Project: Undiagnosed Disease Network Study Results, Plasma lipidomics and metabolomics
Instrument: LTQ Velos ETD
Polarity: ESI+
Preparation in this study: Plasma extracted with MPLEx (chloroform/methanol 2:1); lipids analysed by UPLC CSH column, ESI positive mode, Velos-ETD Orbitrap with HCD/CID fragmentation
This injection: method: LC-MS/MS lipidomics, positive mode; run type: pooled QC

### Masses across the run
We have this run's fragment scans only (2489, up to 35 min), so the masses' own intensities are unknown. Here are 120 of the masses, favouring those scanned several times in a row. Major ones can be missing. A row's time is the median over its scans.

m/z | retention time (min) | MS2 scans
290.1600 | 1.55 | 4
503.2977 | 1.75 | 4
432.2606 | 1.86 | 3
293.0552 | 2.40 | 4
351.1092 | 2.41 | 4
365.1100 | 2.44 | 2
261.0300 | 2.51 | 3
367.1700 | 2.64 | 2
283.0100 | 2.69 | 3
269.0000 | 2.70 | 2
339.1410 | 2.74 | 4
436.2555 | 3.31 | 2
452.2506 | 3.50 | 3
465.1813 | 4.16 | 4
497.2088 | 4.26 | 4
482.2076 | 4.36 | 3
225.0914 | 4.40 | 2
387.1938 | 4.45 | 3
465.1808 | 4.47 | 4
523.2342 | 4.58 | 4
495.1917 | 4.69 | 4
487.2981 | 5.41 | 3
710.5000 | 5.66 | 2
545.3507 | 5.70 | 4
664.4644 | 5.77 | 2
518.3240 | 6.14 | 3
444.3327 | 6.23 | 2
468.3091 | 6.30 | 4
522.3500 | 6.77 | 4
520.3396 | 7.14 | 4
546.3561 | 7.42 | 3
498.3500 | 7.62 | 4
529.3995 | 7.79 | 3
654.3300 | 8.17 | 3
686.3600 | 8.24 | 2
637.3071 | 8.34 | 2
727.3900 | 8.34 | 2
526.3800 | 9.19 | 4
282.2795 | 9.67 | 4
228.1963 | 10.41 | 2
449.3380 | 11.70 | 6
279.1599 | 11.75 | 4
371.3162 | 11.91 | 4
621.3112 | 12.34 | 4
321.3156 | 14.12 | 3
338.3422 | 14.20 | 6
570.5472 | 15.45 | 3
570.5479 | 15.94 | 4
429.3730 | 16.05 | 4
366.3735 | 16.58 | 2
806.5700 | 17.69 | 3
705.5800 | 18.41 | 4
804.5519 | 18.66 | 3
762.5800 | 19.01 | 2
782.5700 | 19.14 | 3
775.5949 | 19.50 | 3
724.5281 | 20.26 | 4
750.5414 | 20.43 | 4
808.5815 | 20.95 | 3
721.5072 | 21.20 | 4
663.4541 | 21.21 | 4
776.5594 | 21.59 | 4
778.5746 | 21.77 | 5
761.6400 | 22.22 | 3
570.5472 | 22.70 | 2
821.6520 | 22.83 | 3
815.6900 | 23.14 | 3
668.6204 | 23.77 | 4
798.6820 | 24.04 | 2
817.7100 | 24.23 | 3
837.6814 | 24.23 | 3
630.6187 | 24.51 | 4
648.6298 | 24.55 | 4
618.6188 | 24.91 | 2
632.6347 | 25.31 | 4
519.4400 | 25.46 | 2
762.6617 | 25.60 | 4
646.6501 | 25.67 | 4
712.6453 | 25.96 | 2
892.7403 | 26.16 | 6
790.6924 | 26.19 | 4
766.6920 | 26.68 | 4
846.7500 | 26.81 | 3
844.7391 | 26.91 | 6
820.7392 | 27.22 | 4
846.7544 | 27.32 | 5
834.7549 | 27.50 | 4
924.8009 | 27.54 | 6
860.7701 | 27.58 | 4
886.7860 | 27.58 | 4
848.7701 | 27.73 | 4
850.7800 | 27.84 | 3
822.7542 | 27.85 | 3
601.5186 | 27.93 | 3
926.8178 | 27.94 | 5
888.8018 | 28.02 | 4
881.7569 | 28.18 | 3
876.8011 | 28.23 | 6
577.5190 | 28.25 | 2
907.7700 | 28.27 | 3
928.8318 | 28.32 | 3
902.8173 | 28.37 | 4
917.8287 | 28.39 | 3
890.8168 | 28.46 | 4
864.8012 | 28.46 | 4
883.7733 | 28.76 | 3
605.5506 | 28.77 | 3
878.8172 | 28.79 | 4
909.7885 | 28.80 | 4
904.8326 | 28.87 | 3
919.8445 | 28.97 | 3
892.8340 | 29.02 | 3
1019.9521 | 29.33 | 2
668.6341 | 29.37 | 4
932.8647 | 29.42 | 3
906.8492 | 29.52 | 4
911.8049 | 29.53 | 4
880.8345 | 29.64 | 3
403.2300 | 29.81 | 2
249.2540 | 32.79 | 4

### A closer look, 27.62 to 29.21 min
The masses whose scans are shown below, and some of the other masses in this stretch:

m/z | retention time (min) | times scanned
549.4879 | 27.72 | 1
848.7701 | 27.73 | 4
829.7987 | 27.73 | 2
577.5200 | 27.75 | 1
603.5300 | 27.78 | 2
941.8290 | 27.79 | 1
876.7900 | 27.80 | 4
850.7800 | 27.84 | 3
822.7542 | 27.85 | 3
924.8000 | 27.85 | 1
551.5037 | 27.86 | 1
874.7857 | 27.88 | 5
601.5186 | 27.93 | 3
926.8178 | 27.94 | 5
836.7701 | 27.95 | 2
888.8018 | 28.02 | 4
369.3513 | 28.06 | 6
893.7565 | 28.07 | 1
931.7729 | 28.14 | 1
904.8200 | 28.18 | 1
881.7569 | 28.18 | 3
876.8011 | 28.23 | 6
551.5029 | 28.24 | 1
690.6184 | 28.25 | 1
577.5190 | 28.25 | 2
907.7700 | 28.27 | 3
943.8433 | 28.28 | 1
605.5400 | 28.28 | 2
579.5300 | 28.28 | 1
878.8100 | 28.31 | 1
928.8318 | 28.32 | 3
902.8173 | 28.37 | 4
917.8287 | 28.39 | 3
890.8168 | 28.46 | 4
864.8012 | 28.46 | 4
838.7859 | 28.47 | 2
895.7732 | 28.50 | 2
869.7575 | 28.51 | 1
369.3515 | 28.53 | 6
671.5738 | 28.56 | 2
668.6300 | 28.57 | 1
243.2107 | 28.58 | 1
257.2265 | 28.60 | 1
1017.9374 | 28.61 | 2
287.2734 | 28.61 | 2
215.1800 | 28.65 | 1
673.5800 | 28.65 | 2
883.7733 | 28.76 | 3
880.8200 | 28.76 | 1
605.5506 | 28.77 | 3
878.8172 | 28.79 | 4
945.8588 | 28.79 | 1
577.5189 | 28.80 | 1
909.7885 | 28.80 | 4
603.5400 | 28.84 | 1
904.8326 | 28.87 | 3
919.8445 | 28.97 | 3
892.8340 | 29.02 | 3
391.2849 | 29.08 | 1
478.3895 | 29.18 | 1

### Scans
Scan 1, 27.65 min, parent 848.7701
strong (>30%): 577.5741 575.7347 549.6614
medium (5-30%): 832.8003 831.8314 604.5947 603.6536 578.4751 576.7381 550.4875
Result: Ion formula probably C53H102NO6+. This scan alone may not settle the call.

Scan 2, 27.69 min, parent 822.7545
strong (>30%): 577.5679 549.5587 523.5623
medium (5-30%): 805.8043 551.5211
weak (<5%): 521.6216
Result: Composition C51H100NO6+; not identified further. This scan alone may not settle the call.

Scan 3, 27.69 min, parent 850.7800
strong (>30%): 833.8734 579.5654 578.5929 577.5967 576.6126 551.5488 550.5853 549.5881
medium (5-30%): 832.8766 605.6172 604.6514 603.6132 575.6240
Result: Ion formula probably C53H102NO6+. What was isolated is the M+2 isotope of that ion.

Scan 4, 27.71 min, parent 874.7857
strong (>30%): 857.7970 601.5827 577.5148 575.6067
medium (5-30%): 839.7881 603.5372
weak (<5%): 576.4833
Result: Ion formula probably C55H104NO6+.

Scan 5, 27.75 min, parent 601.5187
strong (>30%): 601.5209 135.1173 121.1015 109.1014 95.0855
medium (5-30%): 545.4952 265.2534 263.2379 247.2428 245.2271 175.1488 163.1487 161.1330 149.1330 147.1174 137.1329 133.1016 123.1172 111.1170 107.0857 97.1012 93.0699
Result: Ion formula probably C39H69O4+.

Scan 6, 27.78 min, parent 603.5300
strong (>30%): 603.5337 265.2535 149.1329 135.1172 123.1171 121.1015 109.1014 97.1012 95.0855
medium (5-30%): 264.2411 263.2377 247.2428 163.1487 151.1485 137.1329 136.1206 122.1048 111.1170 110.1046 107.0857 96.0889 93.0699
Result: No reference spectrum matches. Tentative formulas, best first: C34H71N2O6+, score 0.63. By mass alone: 135.1172 C10H15+, 121.1015 C9H13+, 109.1014 C8H13+, 97.1012 C7H13+, 95.0855 C7H11+.

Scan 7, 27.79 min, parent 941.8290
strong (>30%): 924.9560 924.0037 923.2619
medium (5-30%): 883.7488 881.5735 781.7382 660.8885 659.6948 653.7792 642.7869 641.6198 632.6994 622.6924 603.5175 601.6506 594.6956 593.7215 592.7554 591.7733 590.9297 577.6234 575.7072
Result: Ion formula probably C59H109N2O6+. Another ion of the same compound would help confirm this.

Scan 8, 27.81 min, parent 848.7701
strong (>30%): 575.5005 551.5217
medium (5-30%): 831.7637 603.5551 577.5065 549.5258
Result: Composition C53H102NO6+; not identified further. This scan alone may not settle the call.

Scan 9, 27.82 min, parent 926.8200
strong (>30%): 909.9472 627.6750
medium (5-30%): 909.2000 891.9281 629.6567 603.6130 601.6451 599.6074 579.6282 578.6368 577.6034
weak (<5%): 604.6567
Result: Ion formula probably C59H108NO6+. This scan alone may not settle the call.

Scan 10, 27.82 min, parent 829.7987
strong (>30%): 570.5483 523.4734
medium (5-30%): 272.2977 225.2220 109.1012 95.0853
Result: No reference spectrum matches. Formula: undetermined. By mass alone: 109.1012 C8H13+, 95.0853 C7H11+.

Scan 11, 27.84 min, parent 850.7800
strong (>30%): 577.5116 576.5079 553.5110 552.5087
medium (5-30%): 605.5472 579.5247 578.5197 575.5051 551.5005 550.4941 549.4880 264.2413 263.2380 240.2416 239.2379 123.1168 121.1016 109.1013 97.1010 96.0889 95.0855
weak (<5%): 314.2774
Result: Ion formula probably C53H102NO6+. What was isolated is the M+2 isotope of that ion.

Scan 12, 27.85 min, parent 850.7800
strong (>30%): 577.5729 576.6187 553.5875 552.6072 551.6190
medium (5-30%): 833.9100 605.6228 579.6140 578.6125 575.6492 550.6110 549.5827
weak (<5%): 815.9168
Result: Ion formula probably C53H102NO6+. What was isolated is the M+2 isotope of that ion.

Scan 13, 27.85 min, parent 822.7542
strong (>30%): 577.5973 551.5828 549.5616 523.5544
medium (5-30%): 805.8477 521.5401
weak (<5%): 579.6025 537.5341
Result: Ion formula probably C51H100NO6+. This scan alone may not settle the call.

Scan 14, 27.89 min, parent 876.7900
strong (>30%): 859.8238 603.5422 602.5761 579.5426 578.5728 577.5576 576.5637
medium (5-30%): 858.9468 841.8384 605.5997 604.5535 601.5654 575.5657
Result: Ion formula probably C55H104NO6+. What was isolated is the M+2 isotope of that ion.

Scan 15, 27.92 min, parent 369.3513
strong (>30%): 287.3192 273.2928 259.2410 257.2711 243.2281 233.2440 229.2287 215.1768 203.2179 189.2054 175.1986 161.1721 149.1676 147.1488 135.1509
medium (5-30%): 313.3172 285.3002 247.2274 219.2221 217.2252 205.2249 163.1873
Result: Composition C27H45+; not identified further. This scan alone may not settle the call. Much of the strong signal is not assigned to this ion.

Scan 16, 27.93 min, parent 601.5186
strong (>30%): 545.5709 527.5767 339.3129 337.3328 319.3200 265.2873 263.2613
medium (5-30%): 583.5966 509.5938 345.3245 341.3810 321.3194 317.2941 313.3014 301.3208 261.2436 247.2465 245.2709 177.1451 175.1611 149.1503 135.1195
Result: Ion formula probably C39H69O4+. This scan alone may not settle the call.

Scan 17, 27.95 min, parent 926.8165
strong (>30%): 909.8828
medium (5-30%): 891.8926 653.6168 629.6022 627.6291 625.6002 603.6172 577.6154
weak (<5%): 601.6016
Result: Ion formula probably C59H108NO6+. Much of the strong signal is not assigned to this ion.

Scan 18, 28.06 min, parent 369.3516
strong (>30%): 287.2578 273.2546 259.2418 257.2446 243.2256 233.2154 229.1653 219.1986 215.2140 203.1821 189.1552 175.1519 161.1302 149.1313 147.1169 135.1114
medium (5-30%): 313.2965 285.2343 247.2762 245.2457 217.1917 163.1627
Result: Ion formula probably C27H45+. This scan alone may not settle the call. Much of the strong signal is not assigned to this ion.

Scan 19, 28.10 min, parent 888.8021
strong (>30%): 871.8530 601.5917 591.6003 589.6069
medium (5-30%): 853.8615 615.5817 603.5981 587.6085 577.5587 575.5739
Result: Fragments: 601.5917 C41H77O2+, 577.5587 C38H73O3+, 575.5739 C39H75O2+. Ion formula probably C56H106NO6+.

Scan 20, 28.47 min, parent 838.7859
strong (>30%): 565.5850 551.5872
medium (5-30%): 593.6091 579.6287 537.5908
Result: Ion formula probably C52H104NO6+. This scan alone may not settle the call.

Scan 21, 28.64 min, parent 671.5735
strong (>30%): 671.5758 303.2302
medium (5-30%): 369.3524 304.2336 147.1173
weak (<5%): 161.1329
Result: Assigned ions: 369.3524 C27H45+, 303.2302 C18H32NaO2+, 161.1329 C12H17+, 147.1173 C11H15+. A weak lead: CE 18:2, C45H76O2, [M+Na]+.

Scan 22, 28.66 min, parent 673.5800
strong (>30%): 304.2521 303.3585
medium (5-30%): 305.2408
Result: Composition C45H76NaO2+; not identified further. What was isolated is the M+2 isotope of that ion.

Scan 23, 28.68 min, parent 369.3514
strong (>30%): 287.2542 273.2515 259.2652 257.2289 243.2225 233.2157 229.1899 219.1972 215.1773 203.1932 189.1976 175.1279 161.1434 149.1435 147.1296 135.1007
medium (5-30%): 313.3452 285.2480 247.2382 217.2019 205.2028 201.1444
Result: Composition C27H45+; not identified further. This scan alone may not settle the call. Much of the strong signal is not assigned to this ion.

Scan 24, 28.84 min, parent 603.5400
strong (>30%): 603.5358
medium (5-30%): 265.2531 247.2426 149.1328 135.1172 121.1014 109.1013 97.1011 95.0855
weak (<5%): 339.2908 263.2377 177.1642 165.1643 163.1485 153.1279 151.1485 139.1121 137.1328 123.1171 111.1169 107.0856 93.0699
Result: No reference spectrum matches. Formula: undetermined. By mass alone: 135.1172 C10H15+, 121.1014 C9H13+, 109.1013 C8H13+, 97.1011 C7H13+, 95.0855 C7H11+.

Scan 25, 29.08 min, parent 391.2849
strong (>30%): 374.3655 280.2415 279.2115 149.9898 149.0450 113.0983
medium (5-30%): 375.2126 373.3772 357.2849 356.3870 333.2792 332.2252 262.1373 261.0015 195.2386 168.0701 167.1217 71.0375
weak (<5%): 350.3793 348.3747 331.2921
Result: Fragment formulas: 333.2792 C22H37O2+, 279.2115 C21H27+. Ion formula probably C24H39O4+.

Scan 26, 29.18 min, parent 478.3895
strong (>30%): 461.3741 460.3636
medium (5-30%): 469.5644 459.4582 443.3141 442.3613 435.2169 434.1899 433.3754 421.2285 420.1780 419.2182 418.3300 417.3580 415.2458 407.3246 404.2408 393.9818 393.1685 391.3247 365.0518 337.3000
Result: Ion formula probably C29H52NO4+.

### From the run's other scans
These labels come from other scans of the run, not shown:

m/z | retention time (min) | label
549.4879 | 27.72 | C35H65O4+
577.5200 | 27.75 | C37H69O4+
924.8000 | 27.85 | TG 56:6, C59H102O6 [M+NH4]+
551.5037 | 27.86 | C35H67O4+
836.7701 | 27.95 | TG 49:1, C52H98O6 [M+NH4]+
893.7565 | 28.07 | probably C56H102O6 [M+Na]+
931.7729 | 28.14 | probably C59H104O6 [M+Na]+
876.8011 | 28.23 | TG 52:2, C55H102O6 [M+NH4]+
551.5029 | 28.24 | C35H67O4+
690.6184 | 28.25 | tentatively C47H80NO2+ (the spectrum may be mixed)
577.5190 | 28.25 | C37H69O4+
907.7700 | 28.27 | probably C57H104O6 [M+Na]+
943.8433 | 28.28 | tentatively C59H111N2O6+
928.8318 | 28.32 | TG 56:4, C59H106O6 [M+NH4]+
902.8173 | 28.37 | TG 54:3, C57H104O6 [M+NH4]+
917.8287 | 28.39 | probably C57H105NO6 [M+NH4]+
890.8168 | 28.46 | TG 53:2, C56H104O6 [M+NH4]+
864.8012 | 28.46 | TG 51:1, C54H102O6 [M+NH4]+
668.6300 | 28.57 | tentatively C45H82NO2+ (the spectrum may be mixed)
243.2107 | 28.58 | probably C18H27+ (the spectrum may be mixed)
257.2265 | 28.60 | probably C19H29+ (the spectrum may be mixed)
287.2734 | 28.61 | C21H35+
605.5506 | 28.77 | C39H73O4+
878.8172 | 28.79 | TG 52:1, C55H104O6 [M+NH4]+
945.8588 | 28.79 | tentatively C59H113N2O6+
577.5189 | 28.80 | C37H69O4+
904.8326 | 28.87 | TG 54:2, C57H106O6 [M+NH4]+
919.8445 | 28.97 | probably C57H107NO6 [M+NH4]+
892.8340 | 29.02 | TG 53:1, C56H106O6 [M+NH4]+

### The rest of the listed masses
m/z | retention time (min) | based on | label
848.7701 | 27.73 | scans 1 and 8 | tentatively C53H102NO6+
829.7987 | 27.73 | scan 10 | unlabelled
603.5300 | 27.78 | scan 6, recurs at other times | unlabelled (perhaps background, or a peak's tail)
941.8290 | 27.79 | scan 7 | tentatively C59H109N2O6+
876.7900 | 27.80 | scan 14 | perhaps an isotope peak of C55H104NO6+
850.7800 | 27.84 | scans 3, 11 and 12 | perhaps an isotope peak of C53H102NO6+
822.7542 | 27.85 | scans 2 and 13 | probably C51H100NO6+
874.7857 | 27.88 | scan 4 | tentatively C55H104NO6+
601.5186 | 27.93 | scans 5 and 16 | tentatively C39H69O4+
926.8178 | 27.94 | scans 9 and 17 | tentatively C59H108NO6+
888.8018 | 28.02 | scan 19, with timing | probably [M+NH4]+ of the molecule that gives 893.7565 (C56H102O6)
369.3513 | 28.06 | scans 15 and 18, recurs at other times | probably C27H45+ (the spectrum may be mixed) (perhaps background, or a peak's tail)
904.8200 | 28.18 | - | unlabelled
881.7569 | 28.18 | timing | probably [M+Na]+ of the molecule that gives 876.8011 (TG 52:2)
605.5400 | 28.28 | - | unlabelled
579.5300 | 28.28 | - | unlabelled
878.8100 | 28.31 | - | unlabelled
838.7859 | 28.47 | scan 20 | tentatively C52H104NO6+
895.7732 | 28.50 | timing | probably [M+Na]+ of the molecule that gives 890.8168 (TG 53:2)
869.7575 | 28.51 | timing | probably [M+Na]+ of the molecule that gives 864.8012 (TG 51:1)
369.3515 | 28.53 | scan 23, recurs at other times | probably C27H45+ (the spectrum may be mixed) (perhaps background, or a peak's tail)
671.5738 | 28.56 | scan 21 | tentatively CE 18:2, C45H76O2 [M+Na]+
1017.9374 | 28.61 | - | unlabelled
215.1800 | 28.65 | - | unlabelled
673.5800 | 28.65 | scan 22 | perhaps an isotope peak of C45H76NaO2+
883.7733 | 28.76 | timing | probably [M+Na]+ of the molecule that gives 878.8172 (TG 52:1)
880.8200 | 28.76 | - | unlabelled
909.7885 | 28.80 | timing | probably [M+Na]+ of the molecule that gives 904.8326 (TG 54:2)
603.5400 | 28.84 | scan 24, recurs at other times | unlabelled (perhaps background, or a peak's tail)
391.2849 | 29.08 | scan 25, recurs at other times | tentatively C24H39O4+ (perhaps background, or a peak's tail)
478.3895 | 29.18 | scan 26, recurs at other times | tentatively C29H52NO4+ (perhaps background, or a peak's tail)

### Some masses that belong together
- At 28.07 min, 2 masses probably come from one molecule, C56H102O6: 893.7565 [M+Na]+ and 888.8018 [M+NH4]+.
- At 28.23 min, 2 masses probably come from one molecule, TG 52:2 (C55H102O6): 876.8011 [M+NH4]+ and 881.7569 [M+Na]+.
- At 28.46 min, 2 masses probably come from one molecule, TG 53:2 (C56H104O6): 890.8168 [M+NH4]+ and 895.7732 [M+Na]+.
- At 28.46 min, 2 masses probably come from one molecule, TG 51:1 (C54H102O6): 864.8012 [M+NH4]+ and 869.7575 [M+Na]+.
- At 28.79 min, 2 masses probably come from one molecule, TG 52:1 (C55H104O6): 878.8172 [M+NH4]+ and 883.7733 [M+Na]+.
- At 28.87 min, 2 masses probably come from one molecule, TG 54:2 (C57H106O6): 904.8326 [M+NH4]+ and 909.7885 [M+Na]+.